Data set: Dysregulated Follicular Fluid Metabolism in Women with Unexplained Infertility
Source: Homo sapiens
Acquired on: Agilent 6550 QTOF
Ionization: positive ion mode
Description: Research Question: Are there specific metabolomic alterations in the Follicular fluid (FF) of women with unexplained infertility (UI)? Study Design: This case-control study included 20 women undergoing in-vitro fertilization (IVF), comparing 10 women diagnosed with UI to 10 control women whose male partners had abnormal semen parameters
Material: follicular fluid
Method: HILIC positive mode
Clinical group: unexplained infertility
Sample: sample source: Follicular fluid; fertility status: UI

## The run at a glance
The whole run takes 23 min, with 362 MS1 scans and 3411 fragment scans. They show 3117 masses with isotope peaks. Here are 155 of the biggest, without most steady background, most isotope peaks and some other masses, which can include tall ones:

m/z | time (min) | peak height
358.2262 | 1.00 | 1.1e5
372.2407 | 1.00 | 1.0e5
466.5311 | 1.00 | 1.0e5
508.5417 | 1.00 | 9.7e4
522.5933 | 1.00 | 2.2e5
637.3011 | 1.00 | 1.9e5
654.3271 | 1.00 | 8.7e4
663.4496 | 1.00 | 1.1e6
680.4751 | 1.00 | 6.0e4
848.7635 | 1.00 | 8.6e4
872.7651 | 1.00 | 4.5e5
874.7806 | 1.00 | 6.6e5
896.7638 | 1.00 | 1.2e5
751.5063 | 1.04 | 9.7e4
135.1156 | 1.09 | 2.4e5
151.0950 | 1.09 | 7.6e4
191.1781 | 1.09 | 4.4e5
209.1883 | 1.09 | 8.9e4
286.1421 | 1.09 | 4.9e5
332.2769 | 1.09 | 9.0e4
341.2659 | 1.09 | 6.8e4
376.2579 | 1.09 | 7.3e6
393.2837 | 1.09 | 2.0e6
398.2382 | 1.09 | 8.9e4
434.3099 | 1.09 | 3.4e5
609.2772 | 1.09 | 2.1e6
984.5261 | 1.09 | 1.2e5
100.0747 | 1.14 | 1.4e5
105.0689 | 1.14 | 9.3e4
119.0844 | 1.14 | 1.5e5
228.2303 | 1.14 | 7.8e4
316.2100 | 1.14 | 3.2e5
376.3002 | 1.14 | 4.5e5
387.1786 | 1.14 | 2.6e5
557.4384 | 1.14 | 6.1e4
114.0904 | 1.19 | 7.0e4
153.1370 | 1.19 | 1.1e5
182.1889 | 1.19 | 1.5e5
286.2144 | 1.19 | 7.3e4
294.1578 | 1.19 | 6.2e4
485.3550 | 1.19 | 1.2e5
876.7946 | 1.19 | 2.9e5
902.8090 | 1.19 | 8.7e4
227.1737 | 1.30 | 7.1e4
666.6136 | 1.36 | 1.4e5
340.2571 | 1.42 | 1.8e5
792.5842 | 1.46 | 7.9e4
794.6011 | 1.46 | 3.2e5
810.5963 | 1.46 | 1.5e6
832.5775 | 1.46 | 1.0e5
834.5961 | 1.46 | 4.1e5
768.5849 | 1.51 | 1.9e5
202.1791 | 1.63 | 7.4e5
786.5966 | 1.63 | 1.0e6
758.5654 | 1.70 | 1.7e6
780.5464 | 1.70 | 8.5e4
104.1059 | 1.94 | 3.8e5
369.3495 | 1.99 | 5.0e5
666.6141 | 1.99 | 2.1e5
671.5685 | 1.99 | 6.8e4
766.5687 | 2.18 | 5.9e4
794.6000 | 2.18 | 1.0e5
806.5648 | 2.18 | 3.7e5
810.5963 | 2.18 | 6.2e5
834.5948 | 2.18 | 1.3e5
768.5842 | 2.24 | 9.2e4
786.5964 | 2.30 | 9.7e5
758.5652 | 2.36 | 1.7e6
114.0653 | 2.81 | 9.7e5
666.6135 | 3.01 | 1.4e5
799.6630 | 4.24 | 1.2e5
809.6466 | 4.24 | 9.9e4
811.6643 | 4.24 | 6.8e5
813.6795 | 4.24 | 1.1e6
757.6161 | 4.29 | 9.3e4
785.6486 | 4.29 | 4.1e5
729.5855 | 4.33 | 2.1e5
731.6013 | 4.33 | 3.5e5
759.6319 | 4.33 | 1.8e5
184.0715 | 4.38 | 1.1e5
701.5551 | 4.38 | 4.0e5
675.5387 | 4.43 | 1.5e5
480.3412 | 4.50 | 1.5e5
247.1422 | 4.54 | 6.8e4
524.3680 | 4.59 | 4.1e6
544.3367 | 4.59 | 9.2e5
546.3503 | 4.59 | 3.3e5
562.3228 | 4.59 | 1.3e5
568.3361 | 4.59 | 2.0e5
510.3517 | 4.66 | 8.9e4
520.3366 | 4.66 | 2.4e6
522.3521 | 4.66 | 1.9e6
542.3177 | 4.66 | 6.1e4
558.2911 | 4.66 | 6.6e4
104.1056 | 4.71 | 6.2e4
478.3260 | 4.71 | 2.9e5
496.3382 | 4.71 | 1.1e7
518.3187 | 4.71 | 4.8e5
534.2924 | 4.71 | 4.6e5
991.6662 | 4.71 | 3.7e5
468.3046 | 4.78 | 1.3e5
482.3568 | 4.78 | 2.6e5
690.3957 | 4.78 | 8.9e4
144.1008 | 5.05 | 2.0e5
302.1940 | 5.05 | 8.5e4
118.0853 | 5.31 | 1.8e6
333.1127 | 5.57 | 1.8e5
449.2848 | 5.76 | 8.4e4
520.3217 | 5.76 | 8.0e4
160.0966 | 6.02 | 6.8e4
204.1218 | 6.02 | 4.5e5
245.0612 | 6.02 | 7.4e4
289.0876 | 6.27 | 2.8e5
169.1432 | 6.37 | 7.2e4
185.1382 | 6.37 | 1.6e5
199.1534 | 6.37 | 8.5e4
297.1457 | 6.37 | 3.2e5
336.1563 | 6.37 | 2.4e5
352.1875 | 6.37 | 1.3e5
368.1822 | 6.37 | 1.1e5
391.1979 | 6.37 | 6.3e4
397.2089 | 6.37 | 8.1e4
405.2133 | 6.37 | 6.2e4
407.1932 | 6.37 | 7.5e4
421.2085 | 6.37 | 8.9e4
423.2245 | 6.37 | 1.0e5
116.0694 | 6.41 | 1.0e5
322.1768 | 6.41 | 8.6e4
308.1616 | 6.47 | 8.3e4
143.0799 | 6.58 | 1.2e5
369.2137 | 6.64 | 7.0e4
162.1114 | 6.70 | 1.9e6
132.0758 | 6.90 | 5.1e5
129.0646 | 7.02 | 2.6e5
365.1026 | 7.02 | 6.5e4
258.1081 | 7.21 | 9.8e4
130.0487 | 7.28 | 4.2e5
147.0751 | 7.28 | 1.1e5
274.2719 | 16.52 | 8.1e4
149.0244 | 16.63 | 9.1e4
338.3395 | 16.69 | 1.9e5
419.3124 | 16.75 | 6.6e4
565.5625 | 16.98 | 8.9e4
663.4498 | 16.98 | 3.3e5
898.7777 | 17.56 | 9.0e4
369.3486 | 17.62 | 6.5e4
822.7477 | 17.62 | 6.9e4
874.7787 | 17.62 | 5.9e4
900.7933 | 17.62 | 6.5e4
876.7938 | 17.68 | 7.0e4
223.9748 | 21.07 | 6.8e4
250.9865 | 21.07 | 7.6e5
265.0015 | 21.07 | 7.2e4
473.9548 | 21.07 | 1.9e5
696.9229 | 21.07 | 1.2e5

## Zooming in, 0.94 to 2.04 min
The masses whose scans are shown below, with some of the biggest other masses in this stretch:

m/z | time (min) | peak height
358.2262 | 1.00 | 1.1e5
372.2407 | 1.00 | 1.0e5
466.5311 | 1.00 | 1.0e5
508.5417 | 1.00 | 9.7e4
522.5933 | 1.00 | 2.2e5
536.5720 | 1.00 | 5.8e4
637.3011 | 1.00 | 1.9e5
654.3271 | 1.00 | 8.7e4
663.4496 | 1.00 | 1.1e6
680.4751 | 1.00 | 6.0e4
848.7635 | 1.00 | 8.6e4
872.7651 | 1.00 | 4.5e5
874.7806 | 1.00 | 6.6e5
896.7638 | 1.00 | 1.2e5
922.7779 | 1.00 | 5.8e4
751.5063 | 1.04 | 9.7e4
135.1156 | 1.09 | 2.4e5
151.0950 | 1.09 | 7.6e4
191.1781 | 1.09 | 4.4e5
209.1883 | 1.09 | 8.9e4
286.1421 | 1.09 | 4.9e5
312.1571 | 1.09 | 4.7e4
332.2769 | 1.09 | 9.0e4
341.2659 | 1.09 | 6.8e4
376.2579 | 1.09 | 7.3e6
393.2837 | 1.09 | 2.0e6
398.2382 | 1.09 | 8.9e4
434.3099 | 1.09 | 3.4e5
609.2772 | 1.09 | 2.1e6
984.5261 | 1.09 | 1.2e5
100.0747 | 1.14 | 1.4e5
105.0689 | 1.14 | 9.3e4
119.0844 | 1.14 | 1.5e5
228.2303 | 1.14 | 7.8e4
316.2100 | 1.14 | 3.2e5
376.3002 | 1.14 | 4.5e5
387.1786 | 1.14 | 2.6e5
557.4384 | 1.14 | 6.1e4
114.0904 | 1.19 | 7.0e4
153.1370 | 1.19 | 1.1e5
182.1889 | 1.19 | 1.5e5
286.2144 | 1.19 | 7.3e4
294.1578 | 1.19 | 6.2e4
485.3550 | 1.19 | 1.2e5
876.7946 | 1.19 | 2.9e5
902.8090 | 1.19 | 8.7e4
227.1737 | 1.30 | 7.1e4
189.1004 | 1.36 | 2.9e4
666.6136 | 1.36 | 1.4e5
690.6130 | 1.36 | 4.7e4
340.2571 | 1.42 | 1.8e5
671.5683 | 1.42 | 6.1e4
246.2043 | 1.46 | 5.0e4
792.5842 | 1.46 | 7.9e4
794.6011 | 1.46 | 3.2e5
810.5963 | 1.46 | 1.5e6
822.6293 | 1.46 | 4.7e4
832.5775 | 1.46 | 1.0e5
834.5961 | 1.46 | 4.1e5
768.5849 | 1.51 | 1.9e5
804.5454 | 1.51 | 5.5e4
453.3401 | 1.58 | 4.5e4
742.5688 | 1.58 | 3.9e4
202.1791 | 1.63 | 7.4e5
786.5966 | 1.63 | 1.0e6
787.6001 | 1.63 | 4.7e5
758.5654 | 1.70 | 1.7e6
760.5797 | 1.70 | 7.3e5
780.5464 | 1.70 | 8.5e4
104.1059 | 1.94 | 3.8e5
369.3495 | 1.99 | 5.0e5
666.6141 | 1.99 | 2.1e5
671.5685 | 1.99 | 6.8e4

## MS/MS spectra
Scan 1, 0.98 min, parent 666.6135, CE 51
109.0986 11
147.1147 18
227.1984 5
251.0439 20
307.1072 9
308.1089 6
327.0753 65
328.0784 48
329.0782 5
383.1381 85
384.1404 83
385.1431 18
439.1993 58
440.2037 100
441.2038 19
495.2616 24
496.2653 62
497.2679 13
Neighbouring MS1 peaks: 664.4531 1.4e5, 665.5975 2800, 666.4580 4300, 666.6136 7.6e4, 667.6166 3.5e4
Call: Tentative composition C45H80NO2+. This spectrum alone may not be enough to confirm it. Some main peaks are unassigned, so the spectrum may be mixed.

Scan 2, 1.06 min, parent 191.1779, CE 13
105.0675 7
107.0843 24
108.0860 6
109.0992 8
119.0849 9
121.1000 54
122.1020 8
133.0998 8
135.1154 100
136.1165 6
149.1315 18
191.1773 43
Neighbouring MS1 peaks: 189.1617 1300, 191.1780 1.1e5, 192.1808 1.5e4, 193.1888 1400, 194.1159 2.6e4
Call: The ion is C14H23+.
Assigned peaks:
191.1773 C14H23+ (precursor)
149.1315 C11H17+ loss of C3H6
135.1154 C10H15+ loss of C4H8
133.0998 C10H13+ loss of C4H10
121.1000 C9H13+ loss of C5H10
119.0849 C9H11+ loss of C5H12
109.0992 C8H13+ loss of C6H10
107.0843 C8H11+ loss of C6H12

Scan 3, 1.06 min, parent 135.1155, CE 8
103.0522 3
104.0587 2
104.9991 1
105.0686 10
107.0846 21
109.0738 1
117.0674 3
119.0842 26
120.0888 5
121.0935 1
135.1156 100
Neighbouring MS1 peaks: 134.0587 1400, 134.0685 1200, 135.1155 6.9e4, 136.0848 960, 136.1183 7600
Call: Appears at about the same time as scan 2, whose fragments include this mass, so it may be a piece broken off in the ion source. Without that clue: The ion is C10H15+.
Assigned peaks:
135.1156 C10H15+ (precursor)
119.0842 C9H11+ loss of CH4
107.0846 C8H11+ loss of C2H4
105.0686 C8H9+ loss of C2H6

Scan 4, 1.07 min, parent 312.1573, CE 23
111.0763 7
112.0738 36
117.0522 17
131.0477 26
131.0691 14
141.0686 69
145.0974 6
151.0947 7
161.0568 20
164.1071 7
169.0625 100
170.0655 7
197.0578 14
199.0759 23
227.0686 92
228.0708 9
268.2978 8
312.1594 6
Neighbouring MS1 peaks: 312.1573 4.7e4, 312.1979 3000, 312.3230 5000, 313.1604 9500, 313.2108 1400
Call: [M+H]+ of C19H21NO3; a weak lead is Piperettine, O=C(C=CC=CC=Cc1ccc2c(c1)OCO2)N1CCCCC1 or something close to it. Class: Benzodioxoles.
Assigned peaks:
312.1594 C19H22NO3+ (precursor)
227.0686 C14H11O3+ loss of C5H11N
197.0578 C13H9O2+
169.0625 C12H9O+
141.0686 C11H9+
131.0691 C6H11O3+
131.0477 C9H7O+
112.0738 C6H10NO+
Structure candidates for C19H21NO3 [M+H]+, most likely first:
Piperettine, O=C(C=CC=CC=Cc1ccc2c(c1)OCO2)N1CCCCC1 0.40
other 0.60

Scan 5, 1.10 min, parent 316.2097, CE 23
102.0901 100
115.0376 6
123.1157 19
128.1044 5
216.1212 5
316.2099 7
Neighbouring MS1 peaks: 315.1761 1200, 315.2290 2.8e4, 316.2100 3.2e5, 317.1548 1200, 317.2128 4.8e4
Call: Likely formula C16H29NO5 ([M+H]+, ion C16H30NO5+). Class: Fatty Acyls.
Assigned peaks:
316.2099 C16H30NO5+ (precursor)
216.1212 C10H18NO4+
123.1157 C9H15+
115.0376 C5H7O3+
102.0901 C5H12NO+
Structure candidates for C16H29NO5 [M+H]+, most likely first:
COC(=O)CCC(=O)OCCN1C(C)(C)CC(O)CC1(C)C 0.06
CC1(C)CC(OC(=O)CCCC(=O)O)CC(C)(C)N1CCO (in silico) 0.03
COC(=O)CCC(=O)OC1CC(C)(C)N(CCO)C(C)(C)C1 (in silico) 0.03
other 0.88

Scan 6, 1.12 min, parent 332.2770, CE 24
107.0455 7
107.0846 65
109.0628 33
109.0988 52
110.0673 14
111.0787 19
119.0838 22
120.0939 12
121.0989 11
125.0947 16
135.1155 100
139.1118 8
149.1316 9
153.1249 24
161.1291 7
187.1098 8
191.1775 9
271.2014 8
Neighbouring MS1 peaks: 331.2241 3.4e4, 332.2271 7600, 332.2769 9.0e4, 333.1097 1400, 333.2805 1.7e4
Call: Tentative composition C18H38NO4+.
Assigned peaks:
153.1249 C10H17O+
149.1316 C11H17+
135.1155 C10H15+
125.0947 C8H13O+
121.0989 C9H13+
119.0838 C9H11+
111.0787 C7H11O+
109.0628 C7H9O+
107.0846 C8H11+

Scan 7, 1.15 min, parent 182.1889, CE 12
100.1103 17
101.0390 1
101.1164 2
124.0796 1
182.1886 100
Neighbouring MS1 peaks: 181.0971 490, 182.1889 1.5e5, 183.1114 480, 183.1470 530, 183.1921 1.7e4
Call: The ion is C12H24N+.
Assigned peaks:
182.1886 C12H24N+ (precursor)
100.1103 C6H14N+ loss of C6H10

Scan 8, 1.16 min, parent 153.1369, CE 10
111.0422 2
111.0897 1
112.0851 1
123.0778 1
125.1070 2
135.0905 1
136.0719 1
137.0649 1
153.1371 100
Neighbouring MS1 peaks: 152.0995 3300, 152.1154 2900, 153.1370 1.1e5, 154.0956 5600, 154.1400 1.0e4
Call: The ion is C9H17N2+. A better scan would help confirm this.

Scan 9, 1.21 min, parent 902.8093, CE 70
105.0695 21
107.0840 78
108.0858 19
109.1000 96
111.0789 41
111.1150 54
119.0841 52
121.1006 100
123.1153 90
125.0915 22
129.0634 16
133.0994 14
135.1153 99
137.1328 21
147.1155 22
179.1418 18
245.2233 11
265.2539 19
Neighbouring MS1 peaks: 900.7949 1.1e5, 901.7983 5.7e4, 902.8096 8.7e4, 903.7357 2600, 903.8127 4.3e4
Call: Tentative composition C57H108NO6+.
Assigned peaks:
245.2233 C18H29+
179.1418 C12H19O+
147.1155 C11H15+
135.1153 C10H15+
133.0994 C10H13+
123.1153 C9H15+
121.1006 C9H13+
119.0841 C9H11+
111.1150 C8H15+
111.0789 C7H11O+
109.1000 C8H13+
107.0840 C8H11+
105.0695 C8H9+

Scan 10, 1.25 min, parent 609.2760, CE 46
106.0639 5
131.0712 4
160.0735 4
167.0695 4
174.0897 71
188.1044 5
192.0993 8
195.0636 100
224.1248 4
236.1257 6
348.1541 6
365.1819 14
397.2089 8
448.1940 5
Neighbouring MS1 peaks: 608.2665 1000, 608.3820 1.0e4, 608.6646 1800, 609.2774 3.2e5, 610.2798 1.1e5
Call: C33H40N2O9, seen as [M+H]+. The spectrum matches Reserpine, [nH]1c2c(c3ccc(OC)cc13)CCN1CC3CC(OC(=O)c4cc(OC)c(OC)c(OC)c4)C(OC)C(C(=O)OC)C3CC21 (MSI level 2). (Alkaloids and derivatives / Yohimbine alkaloids).
Assigned peaks:
397.2089 C23H29N2O4+
365.1819 C22H25N2O3+
236.1257 C13H18NO3+
224.1248 C12H18NO3+
195.0636 C10H11O4+ (piece *C(=O)c1cc(OC)c(OC)c(OC)c1)
192.0993 C11H14NO2+
188.1044 C12H14NO+
174.0897 C11H12NO+
160.0735 C10H10NO+

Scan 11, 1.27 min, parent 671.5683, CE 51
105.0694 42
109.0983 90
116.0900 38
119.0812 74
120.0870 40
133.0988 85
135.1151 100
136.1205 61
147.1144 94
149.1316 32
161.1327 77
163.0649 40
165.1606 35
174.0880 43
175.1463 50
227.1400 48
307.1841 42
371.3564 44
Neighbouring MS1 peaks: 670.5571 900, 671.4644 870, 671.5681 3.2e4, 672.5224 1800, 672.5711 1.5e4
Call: Probably CE 18:2, C45H76O2, as [M+Na]+. Another ion of the same compound would help confirm this.
Assigned peaks:
227.1400 C16H19O+
175.1463 C13H19+
149.1316 C11H17+
147.1144 C11H15+
135.1151 C10H15+
133.0988 C10H13+
105.0694 C8H9+

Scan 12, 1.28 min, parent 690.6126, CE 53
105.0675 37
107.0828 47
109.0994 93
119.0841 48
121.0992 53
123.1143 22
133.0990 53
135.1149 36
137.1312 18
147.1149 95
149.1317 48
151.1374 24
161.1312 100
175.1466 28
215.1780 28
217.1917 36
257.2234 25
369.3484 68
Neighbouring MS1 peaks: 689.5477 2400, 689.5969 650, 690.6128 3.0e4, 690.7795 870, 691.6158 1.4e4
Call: Lipid: CE 20:4 (C47H76O2, [M+NH4]+).
Assigned peaks:
369.3484 C27H45+
257.2234 C19H29+
217.1917 C16H25+
215.1780 C16H23+
175.1466 C13H19+
161.1312 C12H17+
149.1317 C11H17+
147.1149 C11H15+
137.1312 C10H17+
135.1149 C10H15+
133.0990 C10H13+
121.0992 C9H13+
119.0841 C9H11+
109.0994 C8H13+

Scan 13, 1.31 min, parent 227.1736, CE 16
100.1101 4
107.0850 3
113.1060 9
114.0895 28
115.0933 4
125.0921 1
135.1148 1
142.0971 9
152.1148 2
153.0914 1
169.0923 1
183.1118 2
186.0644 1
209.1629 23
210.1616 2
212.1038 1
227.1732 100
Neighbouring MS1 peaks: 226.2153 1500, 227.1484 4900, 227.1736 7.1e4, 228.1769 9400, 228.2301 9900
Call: The ion is C12H23N2O2+.
Assigned peaks:
227.1732 C12H23N2O2+ (precursor)
209.1629 C12H21N2O+ loss of H2O
135.1148 C10H15+ loss of C2H8N2O2
114.0895 C6H12NO+
113.1060 C6H13N2+
107.0850 C8H11+
100.1101 C6H14N+

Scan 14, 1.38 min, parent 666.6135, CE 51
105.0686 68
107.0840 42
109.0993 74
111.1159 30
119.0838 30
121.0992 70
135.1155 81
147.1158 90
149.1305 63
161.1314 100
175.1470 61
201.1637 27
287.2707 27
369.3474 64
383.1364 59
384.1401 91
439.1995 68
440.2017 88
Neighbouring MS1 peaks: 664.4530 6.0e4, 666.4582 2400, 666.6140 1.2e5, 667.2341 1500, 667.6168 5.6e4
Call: Elutes with scan 11, and together they fit one molecule, C45H76O2, as [M+Na]+ there and [M+NH4]+ here. Lipid: CE 18:2 (C45H76O2, [M+NH4]+). Double-bond position and branching are not determined.
Assigned peaks:
369.3474 C27H45+
287.2707 C21H35+
175.1470 C13H19+
161.1314 C12H17+
149.1305 C11H17+
147.1158 C11H15+
135.1155 C10H15+
121.0992 C9H13+
119.0838 C9H11+
111.1159 C8H15+
109.0993 C8H13+
107.0840 C8H11+
105.0686 C8H9+

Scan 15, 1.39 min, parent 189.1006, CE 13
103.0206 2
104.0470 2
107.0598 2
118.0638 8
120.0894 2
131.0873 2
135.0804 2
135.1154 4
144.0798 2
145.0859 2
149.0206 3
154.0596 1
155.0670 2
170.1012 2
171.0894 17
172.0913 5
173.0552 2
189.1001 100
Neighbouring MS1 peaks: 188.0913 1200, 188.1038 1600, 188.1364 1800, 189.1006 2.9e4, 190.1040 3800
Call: Tentative composition C11H13N2O+.
Assigned peaks:
189.1001 C11H13N2O+ (precursor)
171.0894 C11H11N2+ loss of H2O
144.0798 C10H10N+ loss of CH3NO
118.0638 C8H8N+ loss of C3H5NO
107.0598 C6H7N2+ loss of C5H6O

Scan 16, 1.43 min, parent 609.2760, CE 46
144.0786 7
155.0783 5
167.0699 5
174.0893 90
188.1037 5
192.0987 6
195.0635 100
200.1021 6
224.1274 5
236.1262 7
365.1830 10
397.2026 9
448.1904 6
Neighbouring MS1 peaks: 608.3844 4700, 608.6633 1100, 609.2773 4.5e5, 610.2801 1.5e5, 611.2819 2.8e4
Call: Reserpine, COC(=O)C1C2CC3c4[nH]c5cc(OC)ccc5c4CCN3CC2CC(OC(=O)c2cc(OC)c(OC)c(OC)c2)C1OC or a close isomer (C33H40N2O9, [M+H]+). Class: Corynanthean-type alkaloids.
Assigned peaks:
448.1904 C23H30NO8+
365.1830 C22H25N2O3+
236.1262 C13H18NO3+
195.0635 C10H11O4+
174.0893 C11H12NO+
144.0786 C10H10N+
Structure candidates for C33H40N2O9 [M+H]+, most likely first:
Reserpine, COC(=O)C1C2CC3c4[nH]c5cc(OC)ccc5c4CCN3CC2CC(OC(=O)c2cc(OC)c(OC)c(OC)c2)C1OC 0.45
Methoserpidine, COC(=O)C1C2CC3c4[nH]c5ccc(OC)cc5c4CCN3CC2CC(OC(=O)c2cc(OC)c(OC)c(OC)c2)C1OC 0.09
other 0.46

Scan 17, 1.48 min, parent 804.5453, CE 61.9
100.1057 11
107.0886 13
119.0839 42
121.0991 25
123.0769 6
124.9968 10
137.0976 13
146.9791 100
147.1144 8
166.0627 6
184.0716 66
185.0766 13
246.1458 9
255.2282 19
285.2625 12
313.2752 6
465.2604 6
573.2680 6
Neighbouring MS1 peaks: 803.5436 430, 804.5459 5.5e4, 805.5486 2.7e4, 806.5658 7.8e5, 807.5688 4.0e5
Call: Tentative composition C44H80NNaO8P+.
Assigned peaks:
255.2282 C16H31O2+
246.1458 C15H20NO2+
166.0627 C12H8N+
147.1144 C11H15+
123.0769 C6H12NaO+
121.0991 C9H13+
119.0839 C9H11+

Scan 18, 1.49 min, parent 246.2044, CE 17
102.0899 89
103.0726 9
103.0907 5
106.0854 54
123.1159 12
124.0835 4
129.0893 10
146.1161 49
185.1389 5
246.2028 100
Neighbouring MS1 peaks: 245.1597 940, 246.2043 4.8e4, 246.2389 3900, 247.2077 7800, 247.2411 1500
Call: Likely formula C13H27NO3 ([M+H]+, ion C13H28NO3+).
Assigned peaks:
246.2028 C13H28NO3+ (precursor)
146.1161 C7H16NO2+
129.0893 C7H13O2+
123.1159 C9H15+
106.0854 C4H12NO2+
102.0899 C5H12NO+
Structure candidates for C13H27NO3 [M+H]+, most likely first:
CC1(C)CC(O)CC(C)(C)N1CCOCCO (in silico) 0.18
CC1(C)CC(OCCO)CC(C)(C)N1CCO 0.05
CC(C)(O)CON1C(C)(C)CC(O)CC1(C)C 0.03
other 0.74

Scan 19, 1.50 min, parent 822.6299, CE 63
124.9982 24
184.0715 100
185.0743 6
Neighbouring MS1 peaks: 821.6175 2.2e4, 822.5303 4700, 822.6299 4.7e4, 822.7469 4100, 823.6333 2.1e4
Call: Likely formula C48H88NO7P ([M+H]+, ion C48H89NO7P+). Class: Glycerophospholipids.
Assigned peaks:
184.0715 C5H15NO4P+
124.9982 C2H6O4P+

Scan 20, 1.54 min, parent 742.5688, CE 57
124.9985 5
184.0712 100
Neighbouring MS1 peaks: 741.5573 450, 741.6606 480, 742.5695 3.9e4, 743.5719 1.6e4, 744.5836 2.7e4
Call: ether phosphatidylcholine; PC O-34:3; C42H80NO7P; [M+H]+.
Assigned peaks:
184.0712 C5H15NO4P+
124.9985 C2H6O4P+

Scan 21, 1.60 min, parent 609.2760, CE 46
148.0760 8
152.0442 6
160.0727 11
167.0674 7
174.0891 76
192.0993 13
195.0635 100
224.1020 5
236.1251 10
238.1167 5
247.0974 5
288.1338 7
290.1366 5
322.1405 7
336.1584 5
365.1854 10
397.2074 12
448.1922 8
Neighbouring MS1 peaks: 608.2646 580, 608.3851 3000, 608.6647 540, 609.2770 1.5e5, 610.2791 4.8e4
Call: Formula C33H40N2O9, ion [M+H]+. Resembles Reserpine (COC(=O)C1C2CC3c4[nH]c5cc(OC)ccc5c4CCN3CC2CC(OC(=O)c2cc(OC)c(OC)c(OC)c2)C1OC) but not peak for peak; possibly an isomer. Belongs to Alkaloids and derivatives > Yohimbine alkaloids.
Assigned peaks:
397.2074 C23H29N2O4+
365.1854 C27H25O+
322.1405 C20H20NO3+
236.1251 C13H18NO3+
195.0635 C10H11O4+
192.0993 C11H14NO2+
174.0891 C11H12NO+

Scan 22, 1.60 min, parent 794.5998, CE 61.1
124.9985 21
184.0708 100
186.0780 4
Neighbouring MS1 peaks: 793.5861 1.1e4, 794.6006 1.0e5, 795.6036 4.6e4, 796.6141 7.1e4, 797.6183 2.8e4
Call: Level 3: PC O-38:5 | C46H84NO7P | [M+H]+.
Assigned peaks:
184.0708 C5H15NO4P+
124.9985 C2H6O4P+

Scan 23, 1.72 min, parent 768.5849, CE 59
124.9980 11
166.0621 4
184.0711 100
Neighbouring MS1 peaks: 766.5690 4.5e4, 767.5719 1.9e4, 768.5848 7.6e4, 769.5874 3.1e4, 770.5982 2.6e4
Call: ether phosphatidylcholine; PC O-36:4; C44H82NO7P; [M+H]+.
Assigned peaks:
184.0711 C5H15NO4P+
124.9980 C2H6O4P+

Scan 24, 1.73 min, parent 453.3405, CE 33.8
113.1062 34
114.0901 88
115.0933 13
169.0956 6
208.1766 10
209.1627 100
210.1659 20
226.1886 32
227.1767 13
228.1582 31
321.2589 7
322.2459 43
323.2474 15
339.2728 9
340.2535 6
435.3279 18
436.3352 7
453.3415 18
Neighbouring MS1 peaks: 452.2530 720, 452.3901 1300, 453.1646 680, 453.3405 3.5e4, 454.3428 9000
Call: The ion is C24H45N4O4+. Class: Lactams.
Assigned peaks:
453.3415 C24H45N4O4+ (precursor)
435.3279 C24H43N4O3+ loss of H2O
322.2459 C18H32N3O2+
227.1767 C17H23+
226.1886 C12H24N3O+
209.1627 C12H21N2O+
169.0956 C8H13N2O2+
114.0901 C6H12NO+
113.1062 C6H13N2+

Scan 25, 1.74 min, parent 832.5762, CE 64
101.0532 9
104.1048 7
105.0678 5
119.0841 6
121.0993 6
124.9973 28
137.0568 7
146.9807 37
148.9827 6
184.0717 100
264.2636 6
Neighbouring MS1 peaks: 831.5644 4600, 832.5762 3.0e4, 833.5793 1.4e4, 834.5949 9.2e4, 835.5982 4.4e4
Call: The ion is C46H84NNaO8P+. Class: Glycerophospholipids. Another ion of the same compound would help confirm this.
Assigned peaks:
264.2636 C16H35NNa+
146.9807 C2H5NaO4P+
137.0568 C6H10NaO2+
121.0993 C9H13+
119.0841 C9H11+
105.0678 C8H9+

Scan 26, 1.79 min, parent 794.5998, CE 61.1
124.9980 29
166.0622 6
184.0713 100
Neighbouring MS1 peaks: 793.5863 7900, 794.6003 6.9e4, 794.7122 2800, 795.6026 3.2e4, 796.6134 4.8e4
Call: Level 3: PC O-38:5 | C46H84NO7P | [M+H]+.
Assigned peaks:
184.0713 C5H15NO4P+
124.9980 C2H6O4P+

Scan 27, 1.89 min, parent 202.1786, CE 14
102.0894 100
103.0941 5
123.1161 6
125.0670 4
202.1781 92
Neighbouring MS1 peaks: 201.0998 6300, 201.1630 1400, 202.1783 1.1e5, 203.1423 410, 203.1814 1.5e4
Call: [M+H]+ of C11H23NO2; best candidate, uncertain: 4-Hydroxy-1-(2-hydroxyethyl)-2,2,6,6-tetramethylpiperidine, CC1(C)CC(O)CC(C)(C)N1CCO. Class: Piperidines. A better scan would help confirm this.
Assigned peaks:
202.1781 C11H24NO2+ (precursor)
123.1161 C9H15+
102.0894 C5H12NO+
Structure candidates for C11H23NO2 [M+H]+, most likely first:
4-Hydroxy-1-(2-hydroxyethyl)-2,2,6,6-tetramethylpiperidine, CC1(C)CC(O)CC(C)(C)N1CCO 0.57
1-(2-hydroxyethyl)-2,2,5,6-tetramethylpiperidin-4-ol, CC1C(O)CC(C)(C)N(CCO)C1C 0.04
1-hydroxy-2,2,6-trimethyl-6-propylpiperidin-4-ol, CCCC1(C)CC(O)CC(C)(C)N1O 0.03
other 0.36

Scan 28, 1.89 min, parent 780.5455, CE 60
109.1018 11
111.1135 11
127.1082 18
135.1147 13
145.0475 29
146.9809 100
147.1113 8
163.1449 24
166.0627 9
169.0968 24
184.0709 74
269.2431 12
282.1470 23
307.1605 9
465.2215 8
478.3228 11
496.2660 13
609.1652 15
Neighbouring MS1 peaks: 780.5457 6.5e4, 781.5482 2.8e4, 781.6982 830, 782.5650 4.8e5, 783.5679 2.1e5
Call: Probably PC 34:2, C42H80NO8P, as [M+Na]+. Another ion of the same compound would help confirm this.
Assigned peaks:
307.1605 C12H29NaO5P+
166.0627 C12H8N+
146.9809 C2H5NaO4P+
145.0475 C6H9O4+
135.1147 C10H15+

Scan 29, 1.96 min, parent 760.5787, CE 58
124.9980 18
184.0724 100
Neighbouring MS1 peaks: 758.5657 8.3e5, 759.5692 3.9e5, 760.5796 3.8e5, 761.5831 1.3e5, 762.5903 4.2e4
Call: Lipid: PC 34:1 (C42H82NO8P, [M+H]+).
Assigned peaks:
124.9980 C2H6O4P+

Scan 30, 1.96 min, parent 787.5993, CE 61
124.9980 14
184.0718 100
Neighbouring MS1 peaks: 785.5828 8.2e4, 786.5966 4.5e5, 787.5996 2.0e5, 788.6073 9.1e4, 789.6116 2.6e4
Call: Tentative composition C44H85NO8P+. Class: Glycerophospholipids. What was isolated is the M+1 isotope of that ion.

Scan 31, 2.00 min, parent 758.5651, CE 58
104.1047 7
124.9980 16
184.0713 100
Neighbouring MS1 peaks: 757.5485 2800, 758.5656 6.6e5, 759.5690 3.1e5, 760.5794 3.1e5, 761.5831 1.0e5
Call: Appears at about the same time as scan 28, and the two masses fit one molecule, C42H80NO8P, as [M+Na]+ there and [M+H]+ here. The ion is then C42H81NO8P+.
Assigned peaks:
184.0713 C5H15NO4P+
124.9980 C2H6O4P+

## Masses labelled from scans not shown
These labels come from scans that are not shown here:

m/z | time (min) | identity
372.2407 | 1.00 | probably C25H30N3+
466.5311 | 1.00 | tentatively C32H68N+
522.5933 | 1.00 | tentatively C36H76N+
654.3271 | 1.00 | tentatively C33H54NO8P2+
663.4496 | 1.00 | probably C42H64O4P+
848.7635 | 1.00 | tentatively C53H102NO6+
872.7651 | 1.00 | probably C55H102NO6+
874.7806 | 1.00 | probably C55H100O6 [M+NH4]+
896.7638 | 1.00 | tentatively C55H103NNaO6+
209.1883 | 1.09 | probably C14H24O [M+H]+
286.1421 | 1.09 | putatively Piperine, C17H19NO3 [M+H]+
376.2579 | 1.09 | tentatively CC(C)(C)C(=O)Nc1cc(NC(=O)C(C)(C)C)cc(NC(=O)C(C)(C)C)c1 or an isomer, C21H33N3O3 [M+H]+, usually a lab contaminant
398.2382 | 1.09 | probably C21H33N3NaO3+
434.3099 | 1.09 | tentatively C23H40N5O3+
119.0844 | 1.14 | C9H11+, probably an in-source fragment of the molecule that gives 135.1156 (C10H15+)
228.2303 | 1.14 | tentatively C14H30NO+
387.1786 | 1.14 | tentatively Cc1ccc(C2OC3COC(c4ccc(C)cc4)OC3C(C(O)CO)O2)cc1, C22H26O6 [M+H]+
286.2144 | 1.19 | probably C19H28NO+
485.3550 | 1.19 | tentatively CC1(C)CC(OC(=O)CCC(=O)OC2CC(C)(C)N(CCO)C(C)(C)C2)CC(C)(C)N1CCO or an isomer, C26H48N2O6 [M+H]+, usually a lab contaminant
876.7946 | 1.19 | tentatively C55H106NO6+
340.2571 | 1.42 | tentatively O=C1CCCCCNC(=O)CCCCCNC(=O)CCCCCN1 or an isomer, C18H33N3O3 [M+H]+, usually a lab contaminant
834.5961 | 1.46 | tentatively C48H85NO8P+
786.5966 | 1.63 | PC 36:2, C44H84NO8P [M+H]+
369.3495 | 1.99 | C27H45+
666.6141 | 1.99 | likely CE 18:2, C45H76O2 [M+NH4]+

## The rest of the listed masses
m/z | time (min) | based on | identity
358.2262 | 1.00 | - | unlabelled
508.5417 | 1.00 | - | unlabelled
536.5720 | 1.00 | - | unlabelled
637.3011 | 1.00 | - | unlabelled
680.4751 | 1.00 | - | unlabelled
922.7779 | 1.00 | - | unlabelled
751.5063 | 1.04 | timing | probably [2M+H]+ of the molecule that gives 376.2579 (C21H33N3O3), usually a lab contaminant
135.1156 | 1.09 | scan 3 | C10H15+
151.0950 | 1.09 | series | probably a PEG-type polymer or detergent, in a series 44.026 Da apart in neutral mass
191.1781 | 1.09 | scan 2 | C14H23+
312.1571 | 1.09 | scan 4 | tentatively Piperettine or an isomer, C19H21NO3 [M+H]+
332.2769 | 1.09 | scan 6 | tentatively C18H38NO4+
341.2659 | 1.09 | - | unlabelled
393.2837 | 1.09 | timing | probably [M+NH4]+ of the molecule that gives 376.2579 (C21H33N3O3), usually a lab contaminant
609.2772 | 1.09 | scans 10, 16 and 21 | putatively Reserpine, C33H40N2O9 [M+H]+, often an added standard
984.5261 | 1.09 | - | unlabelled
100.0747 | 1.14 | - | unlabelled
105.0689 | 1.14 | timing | probably an in-source fragment of the molecule that gives 135.1156 (C10H15+)
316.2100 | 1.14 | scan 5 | probably C16H29NO5 [M+H]+
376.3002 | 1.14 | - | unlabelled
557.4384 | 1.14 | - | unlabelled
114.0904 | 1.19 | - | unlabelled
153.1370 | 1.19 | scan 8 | probably C9H17N2+
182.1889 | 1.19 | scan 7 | C12H24N+
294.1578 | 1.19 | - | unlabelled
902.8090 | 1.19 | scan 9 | tentatively C57H108NO6+
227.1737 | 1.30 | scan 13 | C12H23N2O2+
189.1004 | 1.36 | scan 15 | tentatively C11H13N2O+
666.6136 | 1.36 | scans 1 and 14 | CE 18:2, C45H76O2 [M+NH4]+
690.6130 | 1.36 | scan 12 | CE 20:4, C47H76O2 [M+NH4]+
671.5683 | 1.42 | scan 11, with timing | probably [M+Na]+ of the molecule that gives 666.6136 (CE 18:2)
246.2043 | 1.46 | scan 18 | probably C13H27NO3 [M+H]+
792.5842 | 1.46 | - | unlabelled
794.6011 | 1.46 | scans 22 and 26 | PC O-38:5, C46H84NO7P [M+H]+
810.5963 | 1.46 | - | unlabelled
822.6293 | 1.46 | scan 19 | probably C48H88NO7P [M+H]+
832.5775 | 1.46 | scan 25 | probably C46H84NNaO8P+
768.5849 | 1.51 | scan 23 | PC O-36:4, C44H82NO7P [M+H]+
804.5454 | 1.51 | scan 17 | tentatively C44H80NNaO8P+
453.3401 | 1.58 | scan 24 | C24H45N4O4+
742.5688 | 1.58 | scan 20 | PC O-34:3, C42H80NO7P [M+H]+
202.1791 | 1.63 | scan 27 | tentatively 4-Hydroxy-1-(2-hydroxyethyl)-2,2,6,6-tetramethylpiperidine, C11H23NO2 [M+H]+, usually a lab contaminant
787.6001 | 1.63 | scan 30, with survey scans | probably an isotope peak of 786.5966
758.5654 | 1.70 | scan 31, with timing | probably [M+H]+ of the molecule that gives 780.5464 (likely PC 34:2)
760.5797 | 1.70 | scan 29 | PC 34:1, C42H82NO8P [M+H]+
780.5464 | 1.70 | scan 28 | likely PC 34:2, C42H80NO8P [M+Na]+
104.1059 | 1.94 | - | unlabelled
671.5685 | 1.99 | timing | probably [M+Na]+ of the molecule that gives 666.6141 (likely CE 18:2)

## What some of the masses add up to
- At 1.09 min, 3 masses probably come from one molecule, tentatively CC(C)(C)C(=O)Nc1cc(NC(=O)C(C)(C)C)cc(NC(=O)C(C)(C)C)c1 or an isomer (C21H33N3O3), usually a lab contaminant: 376.2579 [M+H]+, 393.2837 [M+NH4]+ and 751.5063 [2M+H]+.
- At 1.36 min, 2 masses probably come from one molecule, CE 18:2 (C45H76O2): 666.6136 [M+NH4]+ and 671.5683 [M+Na]+.
- At 1.70 min, 2 masses probably come from one molecule, likely PC 34:2 (C42H80NO8P): 780.5464 [M+Na]+ and 758.5654 [M+H]+.
- At 1.99 min, 2 masses probably come from one molecule, likely CE 18:2 (C45H76O2): 666.6141 [M+NH4]+ and 671.5685 [M+Na]+.